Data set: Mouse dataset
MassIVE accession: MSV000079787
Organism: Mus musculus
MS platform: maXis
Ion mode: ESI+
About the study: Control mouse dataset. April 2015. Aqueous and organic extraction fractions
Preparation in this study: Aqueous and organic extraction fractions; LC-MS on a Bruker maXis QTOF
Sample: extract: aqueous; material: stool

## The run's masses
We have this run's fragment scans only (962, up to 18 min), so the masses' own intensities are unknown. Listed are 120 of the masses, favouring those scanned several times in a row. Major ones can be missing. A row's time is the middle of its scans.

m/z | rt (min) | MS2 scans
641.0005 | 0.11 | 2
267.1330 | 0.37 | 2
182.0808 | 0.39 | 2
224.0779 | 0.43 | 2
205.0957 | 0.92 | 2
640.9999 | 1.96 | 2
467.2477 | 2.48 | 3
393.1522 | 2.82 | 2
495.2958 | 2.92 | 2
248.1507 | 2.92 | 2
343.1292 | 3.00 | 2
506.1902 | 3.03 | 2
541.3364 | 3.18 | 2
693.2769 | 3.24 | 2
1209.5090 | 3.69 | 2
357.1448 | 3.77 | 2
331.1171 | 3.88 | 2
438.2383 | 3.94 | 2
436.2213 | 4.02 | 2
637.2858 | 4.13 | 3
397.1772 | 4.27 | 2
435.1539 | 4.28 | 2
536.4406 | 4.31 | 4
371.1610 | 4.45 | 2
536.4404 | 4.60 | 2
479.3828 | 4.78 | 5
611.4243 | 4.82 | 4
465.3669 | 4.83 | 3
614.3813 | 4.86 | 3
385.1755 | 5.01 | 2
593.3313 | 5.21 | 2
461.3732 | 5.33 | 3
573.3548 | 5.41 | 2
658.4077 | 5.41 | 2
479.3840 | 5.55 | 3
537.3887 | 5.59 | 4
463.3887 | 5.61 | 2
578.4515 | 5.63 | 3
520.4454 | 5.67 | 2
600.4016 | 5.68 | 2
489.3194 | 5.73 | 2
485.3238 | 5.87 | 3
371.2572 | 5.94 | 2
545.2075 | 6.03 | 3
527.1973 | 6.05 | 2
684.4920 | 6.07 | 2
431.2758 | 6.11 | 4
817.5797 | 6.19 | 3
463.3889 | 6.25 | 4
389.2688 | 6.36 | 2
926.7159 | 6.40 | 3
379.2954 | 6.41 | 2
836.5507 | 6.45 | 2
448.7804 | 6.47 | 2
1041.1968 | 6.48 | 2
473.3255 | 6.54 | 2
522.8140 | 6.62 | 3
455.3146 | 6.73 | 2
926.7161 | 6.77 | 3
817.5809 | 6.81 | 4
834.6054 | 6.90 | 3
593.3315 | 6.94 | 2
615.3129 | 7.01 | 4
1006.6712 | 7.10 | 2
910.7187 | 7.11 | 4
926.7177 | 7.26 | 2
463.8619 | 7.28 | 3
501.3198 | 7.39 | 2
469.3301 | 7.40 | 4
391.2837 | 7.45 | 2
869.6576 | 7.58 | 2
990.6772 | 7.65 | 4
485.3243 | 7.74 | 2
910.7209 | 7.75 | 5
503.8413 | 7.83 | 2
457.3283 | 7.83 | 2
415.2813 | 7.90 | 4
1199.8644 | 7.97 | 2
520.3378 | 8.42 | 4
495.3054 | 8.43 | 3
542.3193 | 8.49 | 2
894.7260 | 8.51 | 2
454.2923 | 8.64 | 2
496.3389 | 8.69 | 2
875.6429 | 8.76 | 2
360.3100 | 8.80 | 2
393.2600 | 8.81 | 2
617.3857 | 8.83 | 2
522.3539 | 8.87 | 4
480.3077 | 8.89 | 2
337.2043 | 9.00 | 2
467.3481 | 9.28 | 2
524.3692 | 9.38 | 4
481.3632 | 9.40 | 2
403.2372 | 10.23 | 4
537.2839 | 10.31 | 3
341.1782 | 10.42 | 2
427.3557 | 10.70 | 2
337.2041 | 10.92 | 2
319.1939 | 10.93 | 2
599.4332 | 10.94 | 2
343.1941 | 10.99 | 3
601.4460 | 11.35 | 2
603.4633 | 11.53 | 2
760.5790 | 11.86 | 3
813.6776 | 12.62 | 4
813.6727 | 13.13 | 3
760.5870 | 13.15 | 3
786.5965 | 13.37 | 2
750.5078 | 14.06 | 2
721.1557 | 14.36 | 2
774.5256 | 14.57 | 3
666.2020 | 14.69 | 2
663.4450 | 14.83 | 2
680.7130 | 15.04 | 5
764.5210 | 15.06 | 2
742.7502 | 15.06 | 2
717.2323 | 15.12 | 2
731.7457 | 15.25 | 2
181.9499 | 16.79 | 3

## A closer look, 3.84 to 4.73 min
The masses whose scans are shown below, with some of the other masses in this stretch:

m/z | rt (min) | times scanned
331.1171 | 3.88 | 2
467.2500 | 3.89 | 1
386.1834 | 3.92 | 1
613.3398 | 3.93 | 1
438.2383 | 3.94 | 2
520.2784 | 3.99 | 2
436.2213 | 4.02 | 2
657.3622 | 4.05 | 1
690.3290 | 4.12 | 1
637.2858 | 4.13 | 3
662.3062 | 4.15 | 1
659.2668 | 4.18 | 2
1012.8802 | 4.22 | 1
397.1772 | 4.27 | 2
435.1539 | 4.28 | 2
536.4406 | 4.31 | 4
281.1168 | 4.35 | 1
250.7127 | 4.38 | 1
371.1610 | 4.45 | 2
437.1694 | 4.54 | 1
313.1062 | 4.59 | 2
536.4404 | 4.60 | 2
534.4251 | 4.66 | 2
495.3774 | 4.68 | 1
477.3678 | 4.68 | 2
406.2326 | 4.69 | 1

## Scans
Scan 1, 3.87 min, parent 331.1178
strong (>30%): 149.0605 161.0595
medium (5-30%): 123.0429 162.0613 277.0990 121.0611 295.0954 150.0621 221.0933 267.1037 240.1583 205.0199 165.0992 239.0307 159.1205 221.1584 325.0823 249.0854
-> Best ion formula, uncertain: C18H19O6+.

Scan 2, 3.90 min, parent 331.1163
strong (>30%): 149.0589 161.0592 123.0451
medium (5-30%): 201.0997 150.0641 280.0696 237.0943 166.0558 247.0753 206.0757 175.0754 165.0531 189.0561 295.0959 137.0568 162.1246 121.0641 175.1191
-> Ion C18H19O6+, likely [M+H]+ of C18H18O6; structure open.

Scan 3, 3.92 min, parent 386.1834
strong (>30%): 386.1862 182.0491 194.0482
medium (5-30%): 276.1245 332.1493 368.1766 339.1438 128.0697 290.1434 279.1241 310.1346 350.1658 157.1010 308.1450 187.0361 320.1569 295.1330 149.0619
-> Level 4: C21H24FN3O3 | [M+H]+.
Peak assignments:
  386.1862 C21H25FN3O3+ precursor
  368.1766 C21H23FN3O2+ loss of H2O
  350.1658 C21H21FN3O+ loss of 2 H2O
  310.1346 C18H17FN3O+ loss of C3H8O2
  308.1450 C20H19FNO+ loss of CH6N2O2
  295.1330 C19H19O3+ loss of C2H6FN3
  290.1434 C16H19FN2O2+•
  194.0482 C9H7FN2O2+•
  187.0361 C9H5N3O2+•
  182.0491 C8H7FN2O2+•
  149.0619 C9H8FN+•
  128.0697 C6H10NO2+

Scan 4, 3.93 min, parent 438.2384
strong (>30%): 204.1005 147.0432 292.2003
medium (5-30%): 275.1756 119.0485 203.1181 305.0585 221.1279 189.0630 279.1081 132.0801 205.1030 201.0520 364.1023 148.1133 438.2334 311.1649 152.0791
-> Tentatively Dicoumaroyl Spermidine, O=C(C=Cc1ccc(O)cc1)NCCCCNCCCNC(=O)C=Cc1ccc(O)cc1 or a related isomer (C25H31N3O4, [M+H]+).
Peak assignments:
  438.2334 C25H32N3O4+ precursor
  292.2003 C16H26N3O2+ loss of C9H6O2
  275.1756 C16H23N2O2+ loss of C9H9NO2
  221.1279 C12H17N2O2+
  204.1005 C12H14NO2+
  203.1181 C12H15N2O+
  201.0520 C10H7N3O2+•
  147.0432 C9H7O2+
  132.0801 C9H10N+
  119.0485 C8H7O+
Structure candidates for C25H31N3O4 [M+H]+, most likely first:
  Dicoumaroyl Spermidine, O=C(C=Cc1ccc(O)cc1)NCCCCNCCCNC(=O)C=Cc1ccc(O)cc1, p=34%
  not listed, p=66%

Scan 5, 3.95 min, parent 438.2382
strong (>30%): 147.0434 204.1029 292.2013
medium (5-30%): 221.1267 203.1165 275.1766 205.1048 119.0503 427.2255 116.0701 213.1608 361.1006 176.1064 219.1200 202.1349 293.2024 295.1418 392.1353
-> Likely Dicoumaroyl Spermidine, O=C(C=Cc1ccc(O)cc1)NCCCCNCCCNC(=O)C=Cc1ccc(O)cc1 (C25H31N3O4, [M+H]+).
Peak assignments:
  295.1418 C18H19N2O2+ loss of C7H13NO2
  292.2013 C16H26N3O2+ loss of C9H6O2
  275.1766 C21H23+ loss of C4H9N3O4
  221.1267 C12H17N2O2+ (piece *NCCCNC(=O)C=Cc1ccc(O)cc1)
  203.1165 C12H15N2O+
  202.1349 C14H18O+•
  176.1064 C11H14NO+
  147.0434 C9H7O2+ coumaroyl acylium
  116.0701 C5H10NO2+
Structure candidates for C25H31N3O4 [M+H]+, most likely first:
  Dicoumaroyl Spermidine, O=C(C=Cc1ccc(O)cc1)NCCCCNCCCNC(=O)C=Cc1ccc(O)cc1, p=79%
  not listed, p=21%

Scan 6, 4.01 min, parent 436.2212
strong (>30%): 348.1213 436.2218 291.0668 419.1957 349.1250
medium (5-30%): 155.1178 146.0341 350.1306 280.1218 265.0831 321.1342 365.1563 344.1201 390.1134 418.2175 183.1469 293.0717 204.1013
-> Best ion formula, uncertain: C25H30N3O4+.

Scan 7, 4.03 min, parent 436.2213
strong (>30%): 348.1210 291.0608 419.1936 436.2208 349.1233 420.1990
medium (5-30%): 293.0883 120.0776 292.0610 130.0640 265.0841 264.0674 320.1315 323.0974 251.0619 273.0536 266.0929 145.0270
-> Best ion formula, uncertain: C25H30N3O4+.
Peak assignments:
  436.2208 C25H30N3O4+ precursor
  419.1936 C25H27N2O4+ loss of NH3
  348.1210 C21H18NO4+ loss of C4H12N2
  320.1315 C23H16N2+•
  292.0610 C17H10NO4+ loss of C8H20N2
  291.0608 C16H9N3O3+•
  265.0841 C17H13O3+ loss of C8H17N3O
  145.0270 C9H5O2+
  130.0640 C9H8N+

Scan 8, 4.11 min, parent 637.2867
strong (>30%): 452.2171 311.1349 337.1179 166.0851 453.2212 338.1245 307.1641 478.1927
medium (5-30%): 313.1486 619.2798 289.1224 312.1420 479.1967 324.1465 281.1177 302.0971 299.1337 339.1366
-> Ion C33H41N4O9+, likely [M+H]+ of C33H40N4O9; structure open. A better scan would help confirm this.
Peak assignments:
  337.1179 C19H17N2O4+
  324.1465 C22H18N3+
  312.1420 C15H22NO6+
  307.1641 C16H23N2O4+
  281.1177 C18H17O3+
  166.0851 C9H12NO2+

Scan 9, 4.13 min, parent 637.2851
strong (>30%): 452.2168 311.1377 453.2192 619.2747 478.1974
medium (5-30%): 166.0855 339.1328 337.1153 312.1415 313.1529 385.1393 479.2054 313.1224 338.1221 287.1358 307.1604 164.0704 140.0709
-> Ion C33H41N4O9+, likely [M+H]+ of C33H40N4O9; structure open.
Peak assignments:
  619.2747 C33H39N4O8+ loss of H2O
  479.2054 C28H31O7+ loss of C5H10N4O2
  339.1328 C19H19N2O4+
  338.1221 C16H20NO7+
  313.1529 C18H21N2O3+
  311.1377 C18H19N2O3+
  307.1604 C11H23N4O6+
  166.0855 C9H12NO2+
  164.0704 C9H10NO2+
  140.0709 C7H10NO2+
Structure candidates for C33H40N4O9 [M+H]+, most likely first:
  CC1=C(CCC(=O)O)C(=Cc2[nH]c(CC3NC(=O)C(C(O)CO)=C3C)c(C)c2CCC(=O)O)N=C1C=C1NC(=O)C(C)=C1CCO (in silico), p=6%
  Cc1c(C=O)[nH]c(Cc2[nH]c3c(c2C)C(=O)C(C(=O)O)C3c2[nH]c(CC3NC(=O)C(CO)C3C)c(C)c2CCC(=O)O)c1CCO (in silico), p=4%
  not listed, p=90%

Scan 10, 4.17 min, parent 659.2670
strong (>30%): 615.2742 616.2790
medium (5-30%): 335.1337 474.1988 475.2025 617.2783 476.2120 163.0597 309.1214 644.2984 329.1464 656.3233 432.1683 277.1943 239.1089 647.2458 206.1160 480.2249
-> Elutes with scan 8, and together they fit one molecule, C33H40N4O9, as [M+H]+ there and [M+Na]+ here. So this ion is probably C33H40N4NaO9+.
Peak assignments:
  615.2742 C32H40N4NaO7+ loss of CO2
  476.2120 C25H31N3NaO5+ loss of C8H9NO4
  277.1943 C21H25+
  239.1089 C8H16N4NaO3+
  206.1160 C12H16NO2+

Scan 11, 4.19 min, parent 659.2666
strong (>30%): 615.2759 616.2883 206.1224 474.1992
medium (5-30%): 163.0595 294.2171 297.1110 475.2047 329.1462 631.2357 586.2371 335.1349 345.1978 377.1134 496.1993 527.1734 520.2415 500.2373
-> Comes out with scan 8, and together they fit one molecule, C33H40N4O9, as [M+H]+ there and [M+Na]+ here. So this ion is probably C33H40N4NaO9+.
Peak assignments:
  631.2357 C31H36N4NaO9+ loss of C2H4
  615.2759 C32H40N4NaO7+ loss of CO2
  586.2371 C32H37NNaO8+ loss of CH3N3O

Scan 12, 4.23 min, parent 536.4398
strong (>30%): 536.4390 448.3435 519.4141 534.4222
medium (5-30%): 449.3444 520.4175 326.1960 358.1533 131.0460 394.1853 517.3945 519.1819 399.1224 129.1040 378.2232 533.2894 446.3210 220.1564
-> Best ion formula, uncertain: C31H58N3O4+.

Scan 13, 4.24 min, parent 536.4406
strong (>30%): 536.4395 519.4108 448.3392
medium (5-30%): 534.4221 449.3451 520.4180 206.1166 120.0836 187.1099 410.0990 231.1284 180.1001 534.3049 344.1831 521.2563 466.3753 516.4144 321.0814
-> Best ion formula, uncertain: C31H58N3O4+.

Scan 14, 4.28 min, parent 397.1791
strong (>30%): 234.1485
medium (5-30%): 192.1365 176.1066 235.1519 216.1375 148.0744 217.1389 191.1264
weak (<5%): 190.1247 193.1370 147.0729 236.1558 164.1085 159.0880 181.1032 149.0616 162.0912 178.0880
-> Best ion formula, uncertain: C19H29N2O5S+.
Peak assignments:
  234.1485 C14H20NO2+ loss of C5H9NO3S
  216.1375 C14H18NO+ loss of C5H11NO4S
  192.1365 C12H18NO+
  191.1264 C9H19O4+
  190.1247 C9H20NOS+
  176.1066 C11H14NO+
  148.0744 C9H10NO+

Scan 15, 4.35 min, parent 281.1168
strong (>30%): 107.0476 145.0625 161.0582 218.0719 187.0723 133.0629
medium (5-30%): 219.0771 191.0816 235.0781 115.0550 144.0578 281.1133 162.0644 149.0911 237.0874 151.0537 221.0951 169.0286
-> Precursor loses C2H4O2 to 221.0951. By mass alone: 149.0911 C5H13N2O3+, 115.0550 C9H7+. No confident formula. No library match.

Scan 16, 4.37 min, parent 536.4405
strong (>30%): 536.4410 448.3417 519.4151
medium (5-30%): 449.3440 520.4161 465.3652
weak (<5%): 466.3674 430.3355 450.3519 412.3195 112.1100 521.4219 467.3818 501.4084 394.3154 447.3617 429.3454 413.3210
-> Ion C31H58N3O4+, likely [M+H]+ of C31H57N3O4; structure open. Likely class: Steroids and steroid derivatives.
Peak assignments:
  536.4410 C31H58N3O4+ precursor
  519.4151 C31H55N2O4+ loss of NH3
  465.3652 C27H49N2O4+ loss of C4H9N
  448.3417 C27H46NO4+ loss of C4H12N2
Structure candidates for C31H57N3O4 [M+H]+, most likely first:
  CC(CCC(=O)NCCCNCCCCN)C1CCC2C3C(O)C(O)C4CC(O)CCC4(C)C3CCC12C (in silico), p=13%
  Spermidine-CA, CC(CCC(=O)NCCCNCCCCN)C1CCC2C3C(O)CC4CC(O)CCC4(C)C3CC(O)C12C (in silico), p=3%
  not listed, p=84%

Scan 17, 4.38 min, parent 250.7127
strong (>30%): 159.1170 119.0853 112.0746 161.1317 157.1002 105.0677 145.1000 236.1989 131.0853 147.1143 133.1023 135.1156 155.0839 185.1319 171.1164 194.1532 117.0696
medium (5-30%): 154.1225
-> No confident formula. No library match.

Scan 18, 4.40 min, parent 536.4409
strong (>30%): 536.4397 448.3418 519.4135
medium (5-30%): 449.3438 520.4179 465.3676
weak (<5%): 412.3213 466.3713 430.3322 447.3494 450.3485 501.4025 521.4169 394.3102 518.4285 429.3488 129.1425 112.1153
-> Ion C31H58N3O4+, likely [M+H]+ of C31H57N3O4; structure open. Likely class: Steroids and steroid derivatives.
Peak assignments:
  536.4397 C31H58N3O4+ precursor
  519.4135 C31H55N2O4+ loss of NH3
  501.4025 C31H53N2O3+ loss of H2O + NH3
  465.3676 C27H49N2O4+ loss of C4H9N
  448.3418 C27H46NO4+ loss of C4H12N2
Structure candidates for C31H57N3O4 [M+H]+, most likely first:
  CC(CCC(=O)NCCCNCCCCN)C1CCC2C3C(O)C(O)C4CC(O)CCC4(C)C3CCC12C (in silico), p=13%
  Spermidine-CA, CC(CCC(=O)NCCCNCCCCN)C1CCC2C3C(O)CC4CC(O)CCC4(C)C3CC(O)C12C (in silico), p=3%
  not listed, p=84%

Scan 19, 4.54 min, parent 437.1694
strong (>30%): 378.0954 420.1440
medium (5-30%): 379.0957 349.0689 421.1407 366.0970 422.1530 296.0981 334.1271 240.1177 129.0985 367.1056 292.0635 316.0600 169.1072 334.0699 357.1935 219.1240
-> Precursor loses NH3 to 420.1440, C3H9N to 378.0954. No confident formula. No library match.

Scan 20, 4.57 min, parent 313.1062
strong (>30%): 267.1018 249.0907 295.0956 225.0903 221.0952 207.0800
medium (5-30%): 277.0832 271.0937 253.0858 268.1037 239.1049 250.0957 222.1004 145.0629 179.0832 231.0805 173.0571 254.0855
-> Ion C18H17O5+, likely [M+H]+ of C18H16O5; structure open.
Peak assignments:
  295.0956 C18H15O4+ loss of H2O
  277.0832 C18H13O3+ loss of 2 H2O
  271.0937 C16H15O4+ loss of C2H2O
  267.1018 C17H15O3+ loss of CH2O2
  253.0858 C16H13O3+ loss of C2H4O2
  249.0907 C17H13O2+ loss of CH2O2 + H2O
  239.1049 C16H15O2+ loss of C2H2O3
  231.0805 C17H11O+
  225.0903 C15H13O2+ loss of C3H4O3
  221.0952 C16H13O+ loss of C2H4O4
  207.0800 C15H11O+ loss of C3H6O4
  145.0629 C10H9O+ loss of C8H8O4

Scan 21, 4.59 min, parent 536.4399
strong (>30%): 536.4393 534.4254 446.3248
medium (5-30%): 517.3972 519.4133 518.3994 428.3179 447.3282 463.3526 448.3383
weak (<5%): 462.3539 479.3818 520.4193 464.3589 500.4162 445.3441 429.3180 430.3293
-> Best ion formula, uncertain: C31H58N3O4+. A better scan would help confirm this.

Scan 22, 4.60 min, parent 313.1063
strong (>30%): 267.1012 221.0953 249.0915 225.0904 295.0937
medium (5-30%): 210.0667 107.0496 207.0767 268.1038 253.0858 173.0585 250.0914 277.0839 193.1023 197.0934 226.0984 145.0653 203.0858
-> Ion C18H17O5+, likely [M+H]+ of C18H16O5; structure open.
Peak assignments:
  295.0937 C18H15O4+ loss of H2O
  277.0839 C18H13O3+ loss of 2 H2O
  267.1012 C17H15O3+ loss of CH2O2
  253.0858 C16H13O3+ loss of C2H4O2
  249.0915 C17H13O2+ loss of CH2O2 + H2O
  226.0984 C15H14O2+•
  225.0904 C15H13O2+ loss of C3H4O3
  221.0953 C16H13O+ loss of C2H4O4
  210.0667 C14H10O2+•
  203.0858 C16H11+ loss of C2H6O5
  173.0585 C11H9O2+ loss of C7H8O3
  145.0653 C10H9O+ loss of C8H8O4
  107.0496 C7H7O+

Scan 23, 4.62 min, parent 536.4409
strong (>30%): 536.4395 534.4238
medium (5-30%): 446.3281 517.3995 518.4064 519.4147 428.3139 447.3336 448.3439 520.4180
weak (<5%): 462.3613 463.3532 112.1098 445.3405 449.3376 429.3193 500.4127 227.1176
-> Precursor loses NH3 to 519.4147. Candidate ion formulas, none certain: C31H58N3O4+, score 0.34. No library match.

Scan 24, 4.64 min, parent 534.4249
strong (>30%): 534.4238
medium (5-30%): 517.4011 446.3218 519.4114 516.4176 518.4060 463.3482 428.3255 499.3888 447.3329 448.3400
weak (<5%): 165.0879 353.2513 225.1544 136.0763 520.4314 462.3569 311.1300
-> Ion C31H56N3O4+, likely [M+H]+ of C31H55N3O4; structure open. Likely class: Steroids and steroid derivatives.
Peak assignments:
  534.4238 C31H56N3O4+ precursor
  517.4011 C31H53N2O4+ loss of NH3
  516.4176 C31H54N3O3+ loss of H2O
  499.3888 C31H51N2O3+ loss of H2O + NH3
  463.3482 C27H47N2O4+ loss of C4H9N
  462.3569 C28H48NO4+ loss of C3H8N2
  448.3400 C27H46NO4+ loss of C4H10N2
  447.3329 C27H45NO4+•
  446.3218 C27H44NO4+ loss of C4H12N2
  428.3255 C28H44O3+•
  165.0879 C8H11N3O+•
  136.0763 C8H10NO+
Structure candidates for C31H55N3O4 [M+H]+, most likely first:
  CC(CCC(=O)NCCCNCCCCN)C1CCC2C3C(=O)C(O)C4CC(O)CCC4(C)C3CCC12C (in silico), p=11%
  CC(CCC(=O)NCCCNCCCCN)C1CCC2C3C(O)CC4CC(O)CCC4(C)C3CC(=O)C12C (in silico), p=8%
  not listed, p=81%

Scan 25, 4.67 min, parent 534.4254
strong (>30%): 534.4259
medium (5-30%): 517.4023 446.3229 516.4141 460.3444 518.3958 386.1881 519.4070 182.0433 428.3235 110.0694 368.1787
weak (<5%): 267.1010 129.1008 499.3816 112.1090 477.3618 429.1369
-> Best ion formula, uncertain: C31H56N3O4+.

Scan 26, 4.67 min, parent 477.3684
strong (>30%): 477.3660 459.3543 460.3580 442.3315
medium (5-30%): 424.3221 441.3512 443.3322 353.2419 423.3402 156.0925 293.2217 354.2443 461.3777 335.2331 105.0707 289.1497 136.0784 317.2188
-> Best ion formula, uncertain: C28H49N2O4+.
Peak assignments:
  477.3660 C28H49N2O4+ precursor
  459.3543 C28H47N2O3+ loss of H2O
  442.3315 C28H44NO3+ loss of H2O + NH3
  424.3221 C28H42NO2+ loss of 2 H2O + NH3
  353.2419 C19H33N2O4+ loss of C9H16
  335.2331 C19H31N2O3+ loss of C9H18O
  317.2188 C19H29N2O2+ loss of C9H20O2
  293.2217 C17H29N2O2+ loss of C11H20O2
  156.0925 C12H12+•

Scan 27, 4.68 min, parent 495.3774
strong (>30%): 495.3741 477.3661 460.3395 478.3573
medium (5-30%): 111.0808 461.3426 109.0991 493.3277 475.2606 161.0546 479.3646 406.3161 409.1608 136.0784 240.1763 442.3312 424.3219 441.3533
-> Best ion formula, uncertain: C28H51N2O5+.

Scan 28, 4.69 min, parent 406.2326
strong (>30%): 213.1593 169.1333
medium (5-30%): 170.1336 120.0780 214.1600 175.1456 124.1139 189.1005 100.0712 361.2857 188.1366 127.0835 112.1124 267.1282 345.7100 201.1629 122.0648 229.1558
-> Best ion formula, uncertain: C21H32N3O5+.

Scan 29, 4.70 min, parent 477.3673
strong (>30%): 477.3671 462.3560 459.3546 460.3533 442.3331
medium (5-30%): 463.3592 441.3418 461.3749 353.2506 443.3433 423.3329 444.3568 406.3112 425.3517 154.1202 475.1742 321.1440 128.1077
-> Best ion formula, uncertain: C28H49N2O4+.

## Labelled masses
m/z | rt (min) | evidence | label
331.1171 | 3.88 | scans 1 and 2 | probably C18H18O6 [M+H]+
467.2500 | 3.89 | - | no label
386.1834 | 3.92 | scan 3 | probably C21H24FN3O3 [M+H]+
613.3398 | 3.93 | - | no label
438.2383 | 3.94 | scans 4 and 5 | likely Dicoumaroyl Spermidine, C25H31N3O4 [M+H]+
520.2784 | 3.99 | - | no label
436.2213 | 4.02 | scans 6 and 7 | tentatively C25H30N3O4+
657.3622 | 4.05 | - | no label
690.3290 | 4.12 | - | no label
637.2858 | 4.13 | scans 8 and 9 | probably C33H40N4O9 [M+H]+
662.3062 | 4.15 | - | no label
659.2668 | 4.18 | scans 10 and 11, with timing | probably [M+Na]+ of the molecule that gives 637.2858 (C33H40N4O9)
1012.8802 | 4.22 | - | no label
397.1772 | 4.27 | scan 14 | tentatively C19H29N2O5S+
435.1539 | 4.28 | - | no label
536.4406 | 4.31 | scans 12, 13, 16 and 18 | probably C31H57N3O4 [M+H]+
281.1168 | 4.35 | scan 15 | no label
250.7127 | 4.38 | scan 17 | no label
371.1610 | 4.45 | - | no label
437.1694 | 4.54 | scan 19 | no label
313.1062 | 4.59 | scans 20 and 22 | probably C18H16O5 [M+H]+
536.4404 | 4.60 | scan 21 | tentatively C31H58N3O4+
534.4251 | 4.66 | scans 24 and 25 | probably C31H55N3O4 [M+H]+
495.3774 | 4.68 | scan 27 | tentatively C28H51N2O5+
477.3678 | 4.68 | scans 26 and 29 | tentatively C28H49N2O4+
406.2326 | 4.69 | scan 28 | tentatively C21H32N3O5+

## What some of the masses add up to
- At 4.13 min, 2 masses probably come from one molecule, C33H40N4O9: 637.2858 [M+H]+ and 659.2668 [M+Na]+.